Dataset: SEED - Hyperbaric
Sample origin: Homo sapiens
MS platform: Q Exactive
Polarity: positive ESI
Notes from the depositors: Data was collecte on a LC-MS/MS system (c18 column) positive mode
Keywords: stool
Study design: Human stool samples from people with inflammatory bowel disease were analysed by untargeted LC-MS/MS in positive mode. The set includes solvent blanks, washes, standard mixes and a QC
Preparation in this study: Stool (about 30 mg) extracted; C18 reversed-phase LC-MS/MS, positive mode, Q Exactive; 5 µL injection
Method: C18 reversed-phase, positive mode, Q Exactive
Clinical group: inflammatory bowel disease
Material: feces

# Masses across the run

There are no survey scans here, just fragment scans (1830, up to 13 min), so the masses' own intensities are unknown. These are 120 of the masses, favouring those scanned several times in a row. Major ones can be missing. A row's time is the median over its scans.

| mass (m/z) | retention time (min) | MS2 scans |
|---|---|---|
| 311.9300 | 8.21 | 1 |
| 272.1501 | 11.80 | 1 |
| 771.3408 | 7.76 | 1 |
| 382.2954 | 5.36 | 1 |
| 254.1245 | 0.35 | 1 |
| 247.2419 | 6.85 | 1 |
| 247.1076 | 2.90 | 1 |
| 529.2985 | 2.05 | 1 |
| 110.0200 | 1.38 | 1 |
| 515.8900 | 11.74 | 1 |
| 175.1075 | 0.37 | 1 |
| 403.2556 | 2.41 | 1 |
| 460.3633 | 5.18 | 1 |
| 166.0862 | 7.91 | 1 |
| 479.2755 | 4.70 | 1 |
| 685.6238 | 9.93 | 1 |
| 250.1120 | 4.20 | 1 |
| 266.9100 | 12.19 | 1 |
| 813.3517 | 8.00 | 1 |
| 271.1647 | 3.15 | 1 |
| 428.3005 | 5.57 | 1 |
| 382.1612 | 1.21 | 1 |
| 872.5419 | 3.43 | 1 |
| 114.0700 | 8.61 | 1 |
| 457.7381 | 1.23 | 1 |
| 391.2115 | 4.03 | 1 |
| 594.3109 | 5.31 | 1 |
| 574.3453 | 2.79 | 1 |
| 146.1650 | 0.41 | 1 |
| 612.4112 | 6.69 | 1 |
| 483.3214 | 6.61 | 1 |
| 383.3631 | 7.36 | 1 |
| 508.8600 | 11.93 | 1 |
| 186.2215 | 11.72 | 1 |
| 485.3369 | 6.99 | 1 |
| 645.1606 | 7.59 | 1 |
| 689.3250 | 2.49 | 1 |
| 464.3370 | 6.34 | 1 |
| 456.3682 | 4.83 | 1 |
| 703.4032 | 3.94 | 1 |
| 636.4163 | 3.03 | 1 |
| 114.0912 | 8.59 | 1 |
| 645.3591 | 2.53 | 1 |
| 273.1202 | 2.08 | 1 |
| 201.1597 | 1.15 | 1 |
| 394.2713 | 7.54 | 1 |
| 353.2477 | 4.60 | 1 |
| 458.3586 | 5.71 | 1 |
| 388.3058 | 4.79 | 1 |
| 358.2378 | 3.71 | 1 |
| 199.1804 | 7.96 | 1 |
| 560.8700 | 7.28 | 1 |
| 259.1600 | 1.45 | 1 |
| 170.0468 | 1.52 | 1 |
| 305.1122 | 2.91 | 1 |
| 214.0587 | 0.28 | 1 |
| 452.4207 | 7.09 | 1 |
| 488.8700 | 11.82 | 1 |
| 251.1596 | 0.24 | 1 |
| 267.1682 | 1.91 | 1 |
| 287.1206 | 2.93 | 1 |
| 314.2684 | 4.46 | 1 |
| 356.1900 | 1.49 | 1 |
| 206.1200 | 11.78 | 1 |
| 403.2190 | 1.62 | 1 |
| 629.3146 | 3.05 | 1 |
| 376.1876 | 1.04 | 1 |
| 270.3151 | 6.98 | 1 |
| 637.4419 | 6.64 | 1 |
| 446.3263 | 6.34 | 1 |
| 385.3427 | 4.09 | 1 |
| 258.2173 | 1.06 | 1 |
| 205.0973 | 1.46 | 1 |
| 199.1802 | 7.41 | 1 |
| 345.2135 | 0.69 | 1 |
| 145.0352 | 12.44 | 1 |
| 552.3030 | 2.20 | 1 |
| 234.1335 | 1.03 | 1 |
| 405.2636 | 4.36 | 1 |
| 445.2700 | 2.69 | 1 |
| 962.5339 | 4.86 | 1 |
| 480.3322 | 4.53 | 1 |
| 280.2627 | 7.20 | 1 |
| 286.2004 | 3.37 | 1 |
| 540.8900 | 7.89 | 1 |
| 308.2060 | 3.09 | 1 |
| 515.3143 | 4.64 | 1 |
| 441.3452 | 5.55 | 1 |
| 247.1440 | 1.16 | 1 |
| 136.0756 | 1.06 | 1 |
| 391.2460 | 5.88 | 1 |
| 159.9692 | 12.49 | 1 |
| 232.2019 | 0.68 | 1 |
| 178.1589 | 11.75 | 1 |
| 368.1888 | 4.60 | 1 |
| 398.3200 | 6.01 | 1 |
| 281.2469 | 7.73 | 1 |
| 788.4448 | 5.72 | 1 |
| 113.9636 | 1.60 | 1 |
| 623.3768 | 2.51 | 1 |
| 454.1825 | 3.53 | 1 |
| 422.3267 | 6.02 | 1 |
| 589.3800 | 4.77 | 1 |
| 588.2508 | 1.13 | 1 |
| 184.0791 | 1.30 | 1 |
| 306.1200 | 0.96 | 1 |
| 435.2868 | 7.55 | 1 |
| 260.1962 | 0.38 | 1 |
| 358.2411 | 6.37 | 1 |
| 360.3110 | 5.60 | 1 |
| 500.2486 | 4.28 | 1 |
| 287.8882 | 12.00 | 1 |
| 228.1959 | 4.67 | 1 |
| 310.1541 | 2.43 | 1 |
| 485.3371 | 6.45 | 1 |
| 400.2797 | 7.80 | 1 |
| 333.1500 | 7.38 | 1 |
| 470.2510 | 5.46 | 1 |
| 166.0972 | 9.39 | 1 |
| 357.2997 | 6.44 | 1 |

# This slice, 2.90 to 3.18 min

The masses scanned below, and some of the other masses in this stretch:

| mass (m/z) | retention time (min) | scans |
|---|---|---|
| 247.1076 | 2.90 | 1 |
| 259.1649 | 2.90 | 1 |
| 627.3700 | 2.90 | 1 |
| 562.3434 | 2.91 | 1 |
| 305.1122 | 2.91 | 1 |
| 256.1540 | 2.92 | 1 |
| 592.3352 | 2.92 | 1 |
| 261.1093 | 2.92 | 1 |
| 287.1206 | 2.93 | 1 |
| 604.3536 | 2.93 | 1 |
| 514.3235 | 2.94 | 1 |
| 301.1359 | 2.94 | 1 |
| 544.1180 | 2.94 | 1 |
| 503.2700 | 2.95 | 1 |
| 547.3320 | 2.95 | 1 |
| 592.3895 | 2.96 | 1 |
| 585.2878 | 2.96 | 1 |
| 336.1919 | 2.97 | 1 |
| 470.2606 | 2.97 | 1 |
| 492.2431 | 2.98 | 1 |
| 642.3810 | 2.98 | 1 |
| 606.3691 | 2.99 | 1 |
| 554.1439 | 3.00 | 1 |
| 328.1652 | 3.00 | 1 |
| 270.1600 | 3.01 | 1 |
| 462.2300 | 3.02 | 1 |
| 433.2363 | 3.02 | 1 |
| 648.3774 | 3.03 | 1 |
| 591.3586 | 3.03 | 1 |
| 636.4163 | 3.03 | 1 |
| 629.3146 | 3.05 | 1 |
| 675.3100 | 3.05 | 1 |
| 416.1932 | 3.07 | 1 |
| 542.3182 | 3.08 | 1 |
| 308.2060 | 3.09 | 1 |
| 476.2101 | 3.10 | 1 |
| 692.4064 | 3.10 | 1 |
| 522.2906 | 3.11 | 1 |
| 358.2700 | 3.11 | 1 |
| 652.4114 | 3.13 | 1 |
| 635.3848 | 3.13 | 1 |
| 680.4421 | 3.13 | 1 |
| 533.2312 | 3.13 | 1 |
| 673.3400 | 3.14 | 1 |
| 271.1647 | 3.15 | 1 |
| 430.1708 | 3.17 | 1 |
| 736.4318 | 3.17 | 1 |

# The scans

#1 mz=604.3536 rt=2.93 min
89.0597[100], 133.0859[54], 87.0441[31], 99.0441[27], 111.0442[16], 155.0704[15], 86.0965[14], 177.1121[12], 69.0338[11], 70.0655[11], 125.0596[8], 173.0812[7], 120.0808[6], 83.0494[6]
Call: Ion C26H54NO14+, likely [M+NH4]+ of C26H50O14; structure open. Estimated probability 0.94.
Annotated peaks:
69.0338 = C4H5O+
83.0494 = C5H7O+
87.0441 = C4H7O2+
89.0597 = C4H9O2+
99.0441 = C5H7O2+
111.0442 = C6H7O2+
125.0596 = C7H9O2+
133.0859 = C6H13O3+
155.0704 = C8H11O3+
173.0812 = C8H13O4+
177.1121 = C8H17O4+

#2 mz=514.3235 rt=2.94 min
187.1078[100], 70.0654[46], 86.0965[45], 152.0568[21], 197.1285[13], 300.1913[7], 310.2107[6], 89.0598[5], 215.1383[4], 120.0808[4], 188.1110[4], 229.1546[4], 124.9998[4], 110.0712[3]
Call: Ion formula probably C24H44N5O7+. Estimated probability 0.67.
Annotated peaks:
70.0654 = C4H8N+
86.0965 = C5H12N+
120.0808 = C8H10N+
152.0568 = C5H6N5O+
187.1078 = C8H15N2O3+
197.1285 = C10H17N2O2+
215.1383 = C10H19N2O3+
300.1913 = C14H26N3O4+

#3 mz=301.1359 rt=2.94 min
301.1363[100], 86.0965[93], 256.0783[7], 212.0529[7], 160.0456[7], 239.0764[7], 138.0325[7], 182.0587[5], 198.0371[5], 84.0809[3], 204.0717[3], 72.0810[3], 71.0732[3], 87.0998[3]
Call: Tentatively Promethazine sulfoxide, CC(CN1c2ccccc2S(=O)c2ccccc21)N(C)C or a related isomer (C17H20N2OS, [M+H]+). Estimated probability 0.51. Class: Benzothiazines.
Annotated peaks:
86.0965 = C5H12N+
198.0371 = C12H8NS+
212.0529 = C13H10NS+ loss of C4H11NO
256.0783 = C15H14NOS+ loss of C2H7N
301.1363 = C17H21N2OS+ precursor
Chance of each structure for C17H20N2OS [M+H]+:
Promethazine sulfoxide, CC(CN1c2ccccc2S(=O)c2ccccc21)N(C)C 0.41
promazine sulfoxide, CN(C)CCCN1c2ccccc2S(=O)c2ccccc21 0.10
CN(C)CCC[N+]1([O-])c2ccccc2Sc2ccccc21 0.06
not listed 0.43

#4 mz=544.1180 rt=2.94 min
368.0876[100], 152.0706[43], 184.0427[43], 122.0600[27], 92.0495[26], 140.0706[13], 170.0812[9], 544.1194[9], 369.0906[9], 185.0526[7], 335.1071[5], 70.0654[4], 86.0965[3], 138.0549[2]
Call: Mass differences fit C6H8O6 to 368.0876. By mass alone: 170.0812 C8H12NO3+, 152.0706 C8H10NO2+, 140.0706 C7H10NO2+, 122.0600 C7H8NO+, 92.0495 C6H6N+.

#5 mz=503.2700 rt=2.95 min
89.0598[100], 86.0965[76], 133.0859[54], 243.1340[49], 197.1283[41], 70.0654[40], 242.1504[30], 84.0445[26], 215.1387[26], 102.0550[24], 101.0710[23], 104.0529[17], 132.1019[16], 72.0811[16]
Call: Ion formula probably C22H39N4O9+. This scan alone may not settle the call. Estimated probability 0.64.
Annotated peaks:
70.0654 = C4H8N+
72.0811 = C4H10N+
84.0445 = C4H6NO+
86.0965 = C5H12N+
89.0598 = C4H9O2+
101.0710 = C4H9N2O+
102.0550 = C4H8NO2+
132.1019 = C6H14NO2+
133.0859 = C6H13O3+
197.1283 = C10H17N2O2+
215.1387 = C10H19N2O3+
242.1504 = C11H20N3O3+
243.1340 = C11H19N2O4+
Chance of each structure for C22H38N4O9 [M+H]+:
CC(C)CC(N)C(=O)NC(CCC(=O)O)C(=O)NC(CCC(=O)O)C(=O)NC(CC(C)C)C(=O)O 0.13
not listed 0.87

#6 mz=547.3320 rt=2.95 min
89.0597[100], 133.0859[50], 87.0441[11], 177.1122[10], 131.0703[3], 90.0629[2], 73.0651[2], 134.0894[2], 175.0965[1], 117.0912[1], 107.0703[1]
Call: [M+H]+ of C24H50O13, probably dodecaethylene glycol, OCCOCCOCCOCCOCCOCCOCCOCCOCCOCCOCCOCCO. Estimated probability 0.84.
Annotated peaks:
87.0441 = C4H7O2+
89.0597 = C4H9O2+ (*CCOCCO)
133.0859 = C6H13O3+ (*CCOCCOCCO)
177.1122 = C8H17O4+ (*CCOCCOCCOCCO)
Chance of each structure for C24H50O13 [M+H]+:
dodecaethylene glycol, OCCOCCOCCOCCOCCOCCOCCOCCOCCOCCOCCOCCO 0.84
not listed 0.16

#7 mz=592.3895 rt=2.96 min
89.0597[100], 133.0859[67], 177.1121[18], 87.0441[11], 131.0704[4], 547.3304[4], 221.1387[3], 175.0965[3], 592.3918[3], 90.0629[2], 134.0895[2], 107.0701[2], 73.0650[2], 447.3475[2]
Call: Ion C26H58NO13+, likely [M+NH4]+ of C26H54O13; structure open. Estimated probability 0.77.
Annotated peaks:
87.0441 = C4H7O2+
89.0597 = C4H9O2+
133.0859 = C6H13O3+
177.1121 = C8H17O4+
592.3918 = C26H58NO13+ precursor
Chance of each structure for C26H54O13 [M+NH4]+:
CCOCCOCCOCCOCCOCCOCCOCCOCCOCCOCCOCCOCCO 0.43
OCCOCCOCCOCCOCCOCCCCOCCOCCOCCOCCOCCOCCO 0.05
not listed 0.52

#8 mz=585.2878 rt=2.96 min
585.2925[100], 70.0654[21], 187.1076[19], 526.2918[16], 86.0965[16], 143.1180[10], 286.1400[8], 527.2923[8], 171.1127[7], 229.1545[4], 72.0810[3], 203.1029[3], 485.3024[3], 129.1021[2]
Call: Elutes with scan 6, and the two masses fit one molecule, C24H50O13, as [M+H]+ there and [M+K]+ here. Going by this scan only: By mass alone: 171.1127 C8H15N2O2+, 143.1180 C7H15N2O+, 129.1021 C6H13N2O+, 86.0965 C5H12N+, 72.0810 C4H10N+, 70.0654 C4H8N+. Possible markers: 86.0965 (leucine or isoleucine immonium), 70.0654 (proline immonium).

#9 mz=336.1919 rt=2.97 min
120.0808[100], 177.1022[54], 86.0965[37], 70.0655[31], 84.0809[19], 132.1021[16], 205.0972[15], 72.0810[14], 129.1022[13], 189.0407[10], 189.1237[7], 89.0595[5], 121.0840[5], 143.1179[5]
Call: Ion C17H26N3O4+, likely [M+H]+ of C17H25N3O4; structure open. Estimated probability 0.94.
Annotated peaks:
70.0655 = C4H8N+
72.0810 = C4H10N+
84.0809 = C5H10N+
86.0965 = C5H12N+
120.0808 = C8H10N+
129.1022 = C6H13N2O+
132.1021 = C6H14NO2+
143.1179 = C7H15N2O+
177.1022 = C10H13N2O+
189.1237 = C8H17N2O3+
205.0972 = C11H13N2O2+
Chance of each structure for C17H25N3O4 [M+H]+:
Gly-Phe-Leu, CC(C)CC(NC(=O)C(Cc1ccccc1)NC(=O)CN)C(=O)O 0.20
Gly-Phe-Ile, CCC(C)C(NC(=O)C(Cc1ccccc1)NC(=O)CN)C(=O)O 0.06
Phe-Gly-Leu, CC(C)CC(NC(=O)CNC(=O)C(N)Cc1ccccc1)C(=O)O 0.03
not listed 0.71

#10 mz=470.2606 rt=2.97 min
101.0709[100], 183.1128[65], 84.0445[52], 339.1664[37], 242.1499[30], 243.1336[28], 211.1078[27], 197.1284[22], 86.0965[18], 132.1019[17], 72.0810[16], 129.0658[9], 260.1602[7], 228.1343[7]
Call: Ion C21H36N5O7+, likely [M+H]+ of C21H35N5O7; structure open. Estimated probability 0.96.
Annotated peaks:
72.0810 = C4H10N+
84.0445 = C4H6NO+
86.0965 = C5H12N+
101.0709 = C4H9N2O+
129.0658 = C5H9N2O2+
132.1019 = C6H14NO2+
183.1128 = C9H15N2O2+
197.1284 = C10H17N2O2+
211.1078 = C10H15N2O3+
228.1343 = C10H18N3O3+
242.1499 = C11H20N3O3+
243.1336 = C11H19N2O4+
260.1602 = C11H22N3O4+
339.1664 = C15H23N4O5+

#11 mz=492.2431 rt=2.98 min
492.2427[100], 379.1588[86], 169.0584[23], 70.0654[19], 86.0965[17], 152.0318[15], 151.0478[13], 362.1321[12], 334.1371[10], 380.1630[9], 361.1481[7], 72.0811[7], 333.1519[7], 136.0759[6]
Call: Appears at about the same time as scan 10, and together they fit one molecule, C21H35N5O7, as [M+H]+ there and [M+Na]+ here. The ion is then C21H35N5NaO7+.
Annotated peaks:
70.0654 = C4H8N+
72.0811 = C4H10N+
86.0965 = C5H12N+
136.0759 = C8H10NO+
151.0478 = C5H8N2NaO2+
152.0318 = C5H7NNaO3+
169.0584 = C5H10N2NaO3+
361.1481 = C15H22N4NaO5+
362.1321 = C15H21N3NaO6+
379.1588 = C15H24N4NaO6+
492.2427 = C21H35N5NaO7+ precursor
Chance of each structure for C21H35N5O7 [M+Na]+:
CCC(C)C(NC(=O)C(CCC(N)=O)NC(=O)C(NC(=O)C1CCC(=O)N1)C(C)C)C(=O)O (in silico) 0.11
CC(C)CC(NC(=O)C(CCC(N)=O)NC(=O)C(NC(=O)C1CCC(=O)N1)C(C)C)C(=O)O (in silico) 0.03
not listed 0.86

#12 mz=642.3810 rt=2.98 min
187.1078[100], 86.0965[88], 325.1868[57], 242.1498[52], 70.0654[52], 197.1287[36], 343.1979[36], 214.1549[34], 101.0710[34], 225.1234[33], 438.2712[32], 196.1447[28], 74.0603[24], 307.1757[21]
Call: Ion C29H52N7O9+, likely [M+H]+ of C29H51N7O9; structure open. Estimated probability 0.98.
Annotated peaks:
70.0654 = C4H8N+
74.0603 = C3H8NO+
86.0965 = C5H12N+
101.0710 = C4H9N2O+
187.1078 = C8H15N2O3+
196.1447 = C10H18N3O+
197.1287 = C10H17N2O2+
214.1549 = C10H20N3O2+
225.1234 = C11H17N2O3+
242.1498 = C11H20N3O3+
343.1979 = C15H27N4O5+

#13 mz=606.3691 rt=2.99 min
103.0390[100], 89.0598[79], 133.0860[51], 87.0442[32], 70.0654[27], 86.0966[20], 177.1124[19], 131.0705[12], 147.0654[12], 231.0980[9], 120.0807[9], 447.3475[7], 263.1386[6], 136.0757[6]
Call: Ion formula C26H56NO14+; adduct and structure open. Estimated probability 0.99.
Annotated peaks:
87.0442 = C4H7O2+
89.0598 = C4H9O2+
103.0390 = C4H7O3+
131.0705 = C6H11O3+
133.0860 = C6H13O3+
147.0654 = C6H11O4+
177.1124 = C8H17O4+

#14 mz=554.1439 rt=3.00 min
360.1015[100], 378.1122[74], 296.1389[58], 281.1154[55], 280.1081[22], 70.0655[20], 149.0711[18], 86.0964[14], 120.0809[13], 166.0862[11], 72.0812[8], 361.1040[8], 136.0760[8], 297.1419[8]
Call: Ion C23H28N3O11S+, likely [M+H]+ of C23H27N3O11S; structure open. Estimated probability 0.75.
Annotated peaks:
70.0655 = C4H8N+
72.0812 = C4H10N+
86.0964 = C5H12N+
120.0809 = C8H10N+
136.0760 = C8H10NO+
149.0711 = C8H9N2O+
166.0862 = C9H12NO2+
280.1081 = C16H14N3O2+
281.1154 = C16H15N3O2+•
296.1389 = C17H18N3O2+
360.1015 = C17H18N3O4S+
378.1122 = C17H20N3O5S+

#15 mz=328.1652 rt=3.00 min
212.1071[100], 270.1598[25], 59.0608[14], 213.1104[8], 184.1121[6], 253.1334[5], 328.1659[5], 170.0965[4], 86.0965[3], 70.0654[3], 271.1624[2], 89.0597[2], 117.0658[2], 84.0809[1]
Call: Ion formula probably C18H22N3O3+. Estimated probability 0.74.
Annotated peaks:
59.0608 = C2H7N2+
170.0965 = C12H12N+
184.1121 = C13H14N+
212.1071 = C14H14NO+
253.1334 = C16H17N2O+ loss of C2H5NO2
270.1598 = C16H20N3O+ loss of C2H2O2
328.1659 = C18H22N3O3+ precursor

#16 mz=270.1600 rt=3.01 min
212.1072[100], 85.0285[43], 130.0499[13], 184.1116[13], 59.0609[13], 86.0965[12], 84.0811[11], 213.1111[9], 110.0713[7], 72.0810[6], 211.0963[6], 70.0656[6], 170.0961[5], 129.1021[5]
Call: Ion C16H20N3O+, likely [M+H]+ of C16H19N3O; structure open. This scan alone may not settle the call. Estimated probability 0.74.
Annotated peaks:
59.0609 = C2H7N2+
70.0656 = C4H8N+
72.0810 = C4H10N+
84.0811 = C5H10N+
86.0965 = C5H12N+
110.0713 = C5H8N3+
129.1021 = C6H13N2O+
170.0961 = C12H12N+
184.1116 = C13H14N+ loss of C3H6N2O
212.1072 = C14H14NO+ loss of C2H6N2

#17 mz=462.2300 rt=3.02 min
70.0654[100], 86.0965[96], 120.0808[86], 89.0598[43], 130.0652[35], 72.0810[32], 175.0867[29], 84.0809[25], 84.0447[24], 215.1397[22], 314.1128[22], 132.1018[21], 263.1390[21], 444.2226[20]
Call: By mass alone: 132.1018 C6H14NO2+, 130.0652 C9H8N+, 120.0808 C8H10N+, 89.0598 C4H9O2+, 86.0965 C5H12N+, 84.0809 C5H10N+, 84.0447 C4H6NO+, 72.0810 C4H10N+, 70.0654 C4H8N+. Possible markers: 130.0652 (indole methylene), 120.0808 (phenylalanine immonium), 89.0598 (polyethylene glycol unit).

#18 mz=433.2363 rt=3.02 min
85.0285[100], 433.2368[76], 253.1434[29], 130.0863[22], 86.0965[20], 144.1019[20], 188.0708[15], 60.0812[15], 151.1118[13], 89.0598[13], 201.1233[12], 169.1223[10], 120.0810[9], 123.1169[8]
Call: Ion C20H37N2O6S+, likely [M+H]+ of C20H36N2O6S; structure open. Estimated probability 0.89.
Annotated peaks:
60.0812 = C3H10N+
85.0285 = C4H5O2+
86.0965 = C5H12N+
89.0598 = C4H9O2+
120.0810 = C8H10N+
123.1169 = C9H15+
130.0863 = C6H12NO2+
144.1019 = C7H14NO2+
151.1118 = C10H15O+
169.1223 = C10H17O2+
188.0708 = C11H10NO2+
201.1233 = C9H17N2O3+
253.1434 = C14H21O4+
433.2368 = C20H37N2O6S+ precursor
Chance of each structure for C20H36N2O6S [M+H]+:
CCCCCC=CC(CC(=O)OC(CC(=O)[O-])C[N+](C)(C)C)SCC(N)C(=O)O (in silico) 0.14
CCCCCC=CC(CC(=O)OC(CCC(=O)[O-])[N+](C)(C)C)SCC(N)C(=O)O (in silico) 0.03
not listed 0.83

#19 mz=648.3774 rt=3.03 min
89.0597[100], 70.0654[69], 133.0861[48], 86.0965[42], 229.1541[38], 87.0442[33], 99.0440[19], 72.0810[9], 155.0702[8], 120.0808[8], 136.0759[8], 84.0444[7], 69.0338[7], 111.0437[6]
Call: Ion formula probably C28H58NO15+. Estimated probability 0.88.
Annotated peaks:
69.0338 = C4H5O+
87.0442 = C4H7O2+
89.0597 = C4H9O2+
99.0440 = C5H7O2+
111.0437 = C6H7O2+
133.0861 = C6H13O3+
155.0702 = C8H11O3+

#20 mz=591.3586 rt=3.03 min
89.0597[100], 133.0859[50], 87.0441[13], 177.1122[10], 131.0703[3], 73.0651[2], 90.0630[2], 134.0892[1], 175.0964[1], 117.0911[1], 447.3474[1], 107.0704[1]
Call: [M+H]+ of HO-PEG13-OH (C26H54O14); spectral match. OCCOCCOCCOCCOCCOCCOCCOCCOCCOCCOCCOCCOCCO.
Annotated peaks:
87.0441 = C4H7O2+
89.0597 = C4H9O2+ (*CCOCCO)
117.0911 = C6H13O2+
131.0703 = C6H11O3+
133.0859 = C6H13O3+ (*CCOCCOCCO)
175.0964 = C8H15O4+
177.1122 = C8H17O4+ (*CCOCCOCCOCCO)

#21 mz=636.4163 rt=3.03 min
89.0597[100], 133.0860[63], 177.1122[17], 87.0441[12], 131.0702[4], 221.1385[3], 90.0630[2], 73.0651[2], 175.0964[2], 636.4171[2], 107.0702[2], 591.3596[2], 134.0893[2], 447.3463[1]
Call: Ion C28H62NO14+, likely [M+NH4]+ of C28H58O14; structure open. Estimated probability 0.94.
Annotated peaks:
87.0441 = C4H7O2+
89.0597 = C4H9O2+
131.0702 = C6H11O3+
133.0860 = C6H13O3+
177.1122 = C8H17O4+
636.4171 = C28H62NO14+ precursor
Chance of each structure for C28H58O14 [M+NH4]+:
CCOCCOCCOCCOCCOCCOCCOCCOCCOCCOCCOCCOCCOCCO 0.19
OCCOCCOCCOCCOCCOCCOCCCCOCCOCCOCCOCCOCCOCCO (in silico) 0.13
not listed 0.68

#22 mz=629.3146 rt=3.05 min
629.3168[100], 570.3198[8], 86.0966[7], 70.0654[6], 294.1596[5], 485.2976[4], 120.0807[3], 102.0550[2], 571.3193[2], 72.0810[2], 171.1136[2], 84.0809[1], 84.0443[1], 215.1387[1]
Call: Elutes with scan 20, and the two masses fit one molecule, C26H54O14, as [M+H]+ there and [M+K]+ here. Without that clue: By mass alone: 120.0807 C8H10N+, 102.0550 C4H8NO2+, 86.0966 C5H12N+, 84.0809 C5H10N+, 84.0443 C4H6NO+, 72.0810 C4H10N+, 70.0654 C4H8N+. Possible markers: 120.0807 (phenylalanine immonium), 86.0966 (leucine or isoleucine immonium), 84.0809 (lysine or pipecolate immonium).

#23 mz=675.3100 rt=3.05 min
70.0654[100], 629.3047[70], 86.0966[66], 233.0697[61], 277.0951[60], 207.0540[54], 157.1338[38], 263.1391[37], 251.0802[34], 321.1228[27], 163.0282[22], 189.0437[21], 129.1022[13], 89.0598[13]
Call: Mass differences fit CH2O2 to 629.3047. By mass alone: 157.1338 C8H17N2O+, 129.1022 C6H13N2O+, 89.0598 C4H9O2+, 86.0966 C5H12N+, 70.0654 C4H8N+. Possible markers: 86.0966 (leucine or isoleucine immonium), 70.0654 (proline immonium).

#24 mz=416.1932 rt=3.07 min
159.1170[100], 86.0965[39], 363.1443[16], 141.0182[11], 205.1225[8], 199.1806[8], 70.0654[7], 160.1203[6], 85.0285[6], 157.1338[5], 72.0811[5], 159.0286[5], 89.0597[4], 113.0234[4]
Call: Ion formula C19H30NO9+; adduct and structure open. Estimated probability 1.00.
Annotated peaks:
85.0285 = C4H5O2+
89.0597 = C4H9O2+
113.0234 = C5H5O3+
141.0182 = C6H5O4+
159.0286 = C6H7O5+
159.1170 = C12H15+
205.1225 = C13H17O2+
363.1443 = C19H23O7+ loss of 2 H2O + NH3

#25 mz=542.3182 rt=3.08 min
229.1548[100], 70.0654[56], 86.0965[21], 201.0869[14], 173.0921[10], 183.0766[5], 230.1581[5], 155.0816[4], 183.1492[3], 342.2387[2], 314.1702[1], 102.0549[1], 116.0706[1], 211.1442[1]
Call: Ion formula probably C25H44N5O8+. Estimated probability 0.90.
Annotated peaks:
70.0654 = C4H8N+
86.0965 = C5H12N+
173.0921 = C7H13N2O3+
183.0766 = C8H11N2O3+
201.0869 = C8H13N2O4+
229.1548 = C11H21N2O3+

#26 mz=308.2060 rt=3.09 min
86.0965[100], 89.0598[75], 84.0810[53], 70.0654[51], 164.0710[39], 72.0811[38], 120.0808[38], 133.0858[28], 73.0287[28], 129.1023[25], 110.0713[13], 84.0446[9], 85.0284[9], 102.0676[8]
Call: Formula candidates: C14H30NO6+, score 0.53. Assuming C14H30NO6+: peaks explained: 164.0710 C9H10NO2+, 133.0858 C6H13O3+, 89.0598 C4H9O2+, 85.0284 C4H5O2+, 73.0287 C3H5O2+.

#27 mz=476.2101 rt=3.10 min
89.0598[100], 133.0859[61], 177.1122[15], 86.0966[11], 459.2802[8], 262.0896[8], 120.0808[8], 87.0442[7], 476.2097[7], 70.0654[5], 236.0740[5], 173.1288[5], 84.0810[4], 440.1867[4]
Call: Ion formula probably C20H31N5NaO7+. The call may need more than this one scan. Estimated probability 0.60.
Annotated peaks:
70.0654 = C4H8N+
86.0966 = C5H12N+
87.0442 = C4H7O2+
89.0598 = C4H9O2+
120.0808 = C8H10N+
133.0859 = C6H13O3+
173.1288 = C8H17N2O2+
177.1122 = C8H17O4+
236.0740 = C6H15NNaO7+
262.0896 = C8H17NNaO7+
476.2097 = C20H31N5NaO7+ precursor

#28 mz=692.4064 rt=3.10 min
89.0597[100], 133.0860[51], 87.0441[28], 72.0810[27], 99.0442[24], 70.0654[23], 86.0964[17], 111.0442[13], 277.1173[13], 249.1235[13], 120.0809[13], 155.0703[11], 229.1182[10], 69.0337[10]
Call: Ion formula C30H62NO16+; adduct and structure open. Estimated probability 0.95.
Annotated peaks:
69.0337 = C4H5O+
87.0441 = C4H7O2+
89.0597 = C4H9O2+
99.0442 = C5H7O2+
111.0442 = C6H7O2+
133.0860 = C6H13O3+
155.0703 = C8H11O3+

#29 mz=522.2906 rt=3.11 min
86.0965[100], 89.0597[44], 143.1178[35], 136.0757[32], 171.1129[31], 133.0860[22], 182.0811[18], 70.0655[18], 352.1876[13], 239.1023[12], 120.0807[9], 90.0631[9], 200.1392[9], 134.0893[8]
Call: Ion C25H40N5O7+, likely [M+H]+ of C25H39N5O7; structure open. Estimated probability 0.94.
Annotated peaks:
70.0655 = C4H8N+
86.0965 = C5H12N+
120.0807 = C8H10N+
136.0757 = C8H10NO+
143.1178 = C7H15N2O+
171.1129 = C8H15N2O2+
182.0811 = C9H12NO3+
200.1392 = C9H18N3O2+
239.1023 = C11H15N2O4+
352.1876 = C17H26N3O5+

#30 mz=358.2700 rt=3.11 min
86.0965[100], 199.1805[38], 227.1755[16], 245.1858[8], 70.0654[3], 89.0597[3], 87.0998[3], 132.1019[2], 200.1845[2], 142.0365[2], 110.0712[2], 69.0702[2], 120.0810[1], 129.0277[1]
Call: Ion C18H36N3O4+, likely [M+H]+ of C18H35N3O4; structure open. Estimated probability 0.99.
Annotated peaks:
86.0965 = C5H12N+
199.1805 = C11H23N2O+
227.1755 = C12H23N2O2+
245.1858 = C12H25N2O3+
Chance of each structure for C18H35N3O4 [M+H]+:
Leu-leu-leu, CC(C)CC(N)C(=O)NC(CC(C)C)C(=O)NC(CC(C)C)C(=O)O 0.15
Ile-Ile-Ile, CCC(C)C(N)C(=O)NC(C(=O)NC(C(=O)O)C(C)CC)C(C)CC 0.04
not listed 0.81

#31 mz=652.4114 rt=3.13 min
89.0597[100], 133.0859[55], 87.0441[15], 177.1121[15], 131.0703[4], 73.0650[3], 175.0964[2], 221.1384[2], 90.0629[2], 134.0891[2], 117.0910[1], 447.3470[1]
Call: C28H58O15, [M+NH4]+: HO-PEG14-OH or an isomer (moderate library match). OCCOCCOCCOCCOCCOCCOCCOCCOCCOCCOCCOCCOCCOCCO.
Annotated peaks:
73.0650 = C4H9O+
87.0441 = C4H7O2+
89.0597 = C4H9O2+
117.0910 = C6H13O2+
131.0703 = C6H11O3+
133.0859 = C6H13O3+
175.0964 = C8H15O4+
177.1121 = C8H17O4+
221.1384 = C10H21O5+

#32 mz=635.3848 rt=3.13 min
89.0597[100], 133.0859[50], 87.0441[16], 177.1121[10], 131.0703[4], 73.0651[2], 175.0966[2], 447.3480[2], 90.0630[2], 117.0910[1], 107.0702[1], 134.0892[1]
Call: Elutes with scan 31, and together they fit one molecule, C28H58O15, as [M+NH4]+ there and [M+H]+ here. [M+H]+ of C28H58O15, probably HO-PEG14-OH, OCCOCCOCCOCCOCCOCCOCCOCCOCCOCCOCCOCCOCCOCCO. Estimated probability 0.83.
Annotated peaks:
87.0441 = C4H7O2+
89.0597 = C4H9O2+ (*CCOCCO)
131.0703 = C6H11O3+
133.0859 = C6H13O3+ (*CCOCCOCCO)
177.1121 = C8H17O4+ (*CCOCCOCCOCCO)
Chance of each structure for C28H58O15 [M+H]+:
HO-PEG14-OH, OCCOCCOCCOCCOCCOCCOCCOCCOCCOCCOCCOCCOCCOCCO 0.83
not listed 0.17

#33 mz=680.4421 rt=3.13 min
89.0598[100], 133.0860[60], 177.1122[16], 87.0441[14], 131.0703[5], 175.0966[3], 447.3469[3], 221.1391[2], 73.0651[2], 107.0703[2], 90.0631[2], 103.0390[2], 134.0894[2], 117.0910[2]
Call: Ion C30H66NO15+, likely [M+NH4]+ of C30H62O15; structure open. Estimated probability 0.87. Class: Organooxygen compounds.
Annotated peaks:
87.0441 = C4H7O2+
89.0598 = C4H9O2+
131.0703 = C6H11O3+
133.0860 = C6H13O3+
177.1122 = C8H17O4+
Chance of each structure for C30H62O15 [M+NH4]+:
CCOCCOCCOCCOCCOCCOCCOCCOCCOCCOCCOCCOCCOCCOCCO 0.43
OCCOCCOCCOCCOCCOCCOCCCCOCCOCCOCCOCCOCCOCCOCCO 0.17
not listed 0.40

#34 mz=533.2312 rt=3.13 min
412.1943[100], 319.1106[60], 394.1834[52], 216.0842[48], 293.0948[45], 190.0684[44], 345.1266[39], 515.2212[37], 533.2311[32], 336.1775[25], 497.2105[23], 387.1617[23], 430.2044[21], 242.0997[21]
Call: Formula candidates: C27H37N2O7S+, score 0.75. Assuming C27H37N2O7S+: fragments: 515.2212 C27H35N2O6S+, 497.2105 C27H33N2O5S+, 430.2044 C24H32NO4S+, 412.1943 C24H30NO3S+, 394.1834 C24H28NO2S+, 387.1617 C22H27O4S+, 345.1266 C18H21N2O3S+, 336.1775 C22H26NS+, 319.1106 C16H19N2O3S+, 293.0948 C14H17N2O3S+, 242.0997 C15H16NS+, 216.0842 C13H14NS+, 190.0684 C11H12NS+. Mass differences fit H2O to 515.2212, 2 H2O to 497.2105.

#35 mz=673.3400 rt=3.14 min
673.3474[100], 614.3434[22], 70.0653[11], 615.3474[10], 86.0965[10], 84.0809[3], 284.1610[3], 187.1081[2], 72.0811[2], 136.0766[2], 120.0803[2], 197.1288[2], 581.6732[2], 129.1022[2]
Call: Elutes with scan 32, and together they fit one molecule, C28H58O15, as [M+H]+ there and [M+K]+ here. Without that clue: By mass alone: 129.1022 C6H13N2O+, 120.0803 C8H10N+, 86.0965 C5H12N+, 84.0809 C5H10N+, 72.0811 C4H10N+, 70.0653 C4H8N+. Possible markers: 86.0965 (leucine or isoleucine immonium), 70.0653 (proline immonium).

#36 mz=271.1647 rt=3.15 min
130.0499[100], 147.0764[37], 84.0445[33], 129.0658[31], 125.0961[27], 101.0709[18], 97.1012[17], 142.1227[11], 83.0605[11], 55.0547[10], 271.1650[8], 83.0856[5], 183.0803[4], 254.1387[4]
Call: Ion C13H23N2O4+, likely [M+H]+ of C13H22N2O4; structure open. Estimated probability 0.92.
Annotated peaks:
55.0547 = C4H7+
83.0605 = C4H7N2+
83.0856 = C6H11+
84.0445 = C4H6NO+
97.1012 = C7H13+
101.0709 = C4H9N2O+
125.0961 = C8H13O+
129.0658 = C5H9N2O2+
130.0499 = C5H8NO3+
142.1227 = C8H16NO+
147.0764 = C5H11N2O3+
254.1387 = C13H20NO4+ loss of NH3
271.1650 = C13H23N2O4+ precursor

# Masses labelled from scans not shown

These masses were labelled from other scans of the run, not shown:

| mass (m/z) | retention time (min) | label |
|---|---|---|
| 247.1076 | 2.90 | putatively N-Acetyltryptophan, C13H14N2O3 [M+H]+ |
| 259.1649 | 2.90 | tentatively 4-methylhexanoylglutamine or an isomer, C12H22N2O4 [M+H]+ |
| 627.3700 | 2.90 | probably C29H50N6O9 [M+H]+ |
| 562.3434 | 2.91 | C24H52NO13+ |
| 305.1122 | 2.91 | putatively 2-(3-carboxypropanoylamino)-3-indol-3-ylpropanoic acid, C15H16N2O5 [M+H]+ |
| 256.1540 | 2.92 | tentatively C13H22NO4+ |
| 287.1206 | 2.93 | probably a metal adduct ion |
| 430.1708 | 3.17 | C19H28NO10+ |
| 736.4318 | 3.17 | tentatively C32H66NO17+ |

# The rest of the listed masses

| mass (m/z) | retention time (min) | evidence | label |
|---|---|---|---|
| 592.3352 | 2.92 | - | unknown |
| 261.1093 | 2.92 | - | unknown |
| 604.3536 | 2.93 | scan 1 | probably C26H50O14 [M+NH4]+ |
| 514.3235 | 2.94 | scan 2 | tentatively C24H44N5O7+ |
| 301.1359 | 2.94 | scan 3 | tentatively Promethazine sulfoxide or an isomer, C17H20N2OS [M+H]+ |
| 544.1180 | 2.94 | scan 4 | unknown |
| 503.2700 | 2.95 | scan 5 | tentatively C22H39N4O9+ |
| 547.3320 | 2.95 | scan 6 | likely dodecaethylene glycol, C24H50O13 [M+H]+, usually a lab contaminant |
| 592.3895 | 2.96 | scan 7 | probably C26H54O13 [M+NH4]+, in a PEG-type series, so probably a contaminant |
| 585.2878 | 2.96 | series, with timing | probably [M+K]+ of the molecule that gives 547.3320 (likely dodecaethylene glycol), usually a lab contaminant |
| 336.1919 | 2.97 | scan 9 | probably C17H25N3O4 [M+H]+ |
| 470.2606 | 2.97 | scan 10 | probably C21H35N5O7 [M+H]+ |
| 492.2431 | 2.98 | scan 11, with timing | probably [M+Na]+ of the molecule that gives 470.2606 (C21H35N5O7) |
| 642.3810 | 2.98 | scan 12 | probably C29H51N7O9 [M+H]+ |
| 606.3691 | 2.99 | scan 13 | C26H56NO14+ |
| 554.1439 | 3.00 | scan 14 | probably C23H27N3O11S [M+H]+ |
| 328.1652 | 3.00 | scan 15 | tentatively C18H22N3O3+ |
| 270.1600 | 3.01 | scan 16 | probably C16H19N3O [M+H]+ |
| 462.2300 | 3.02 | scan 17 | unknown |
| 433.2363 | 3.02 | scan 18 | probably C20H36N2O6S [M+H]+ |
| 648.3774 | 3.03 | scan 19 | tentatively C28H58NO15+ |
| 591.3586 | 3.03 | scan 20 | putatively HO-PEG13-OH, C26H54O14 [M+H]+, usually a lab contaminant |
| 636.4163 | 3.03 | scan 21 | probably C28H58O14 [M+NH4]+, in a PEG-type series, so probably a contaminant |
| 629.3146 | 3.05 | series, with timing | probably [M+K]+ of the molecule that gives 591.3586 (putatively HO-PEG13-OH), usually a lab contaminant |
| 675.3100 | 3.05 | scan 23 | unknown |
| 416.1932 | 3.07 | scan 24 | C19H30NO9+ |
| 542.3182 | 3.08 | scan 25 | tentatively C25H44N5O8+ |
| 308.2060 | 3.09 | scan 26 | unknown |
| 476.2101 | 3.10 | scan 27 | tentatively C20H31N5NaO7+ |
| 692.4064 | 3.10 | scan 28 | C30H62NO16+ |
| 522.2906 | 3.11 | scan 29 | probably C25H39N5O7 [M+H]+ |
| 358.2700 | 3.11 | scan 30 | probably C18H35N3O4 [M+H]+ |
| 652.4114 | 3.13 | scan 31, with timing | probably [M+NH4]+ of the molecule that gives 635.3848 (likely HO-PEG14-OH), usually a lab contaminant |
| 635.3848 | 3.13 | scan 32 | likely HO-PEG14-OH, C28H58O15 [M+H]+, usually a lab contaminant |
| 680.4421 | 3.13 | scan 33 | probably C30H62O15 [M+NH4]+, in a PEG-type series, so probably a contaminant |
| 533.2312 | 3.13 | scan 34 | unknown |
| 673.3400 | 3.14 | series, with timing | probably [M+K]+ of the molecule that gives 635.3848 (likely HO-PEG14-OH), usually a lab contaminant |
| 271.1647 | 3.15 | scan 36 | probably C13H22N2O4 [M+H]+ |

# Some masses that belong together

- At 2.95 min, 2 masses probably come from one molecule, likely dodecaethylene glycol (C24H50O13), usually a lab contaminant: 547.3320 [M+H]+ and 585.2878 [M+K]+.
- At 2.97 min, 2 masses probably come from one molecule, C21H35N5O7: 470.2606 [M+H]+ and 492.2431 [M+Na]+.
- At 3.03 min, 2 masses probably come from one molecule, putatively HO-PEG13-OH (C26H54O14), usually a lab contaminant: 591.3586 [M+H]+ and 629.3146 [M+K]+.
- At 3.13 min, 3 masses probably come from one molecule, likely HO-PEG14-OH (C28H58O15), usually a lab contaminant: 635.3848 [M+H]+, 652.4114 [M+NH4]+ and 673.3400 [M+K]+.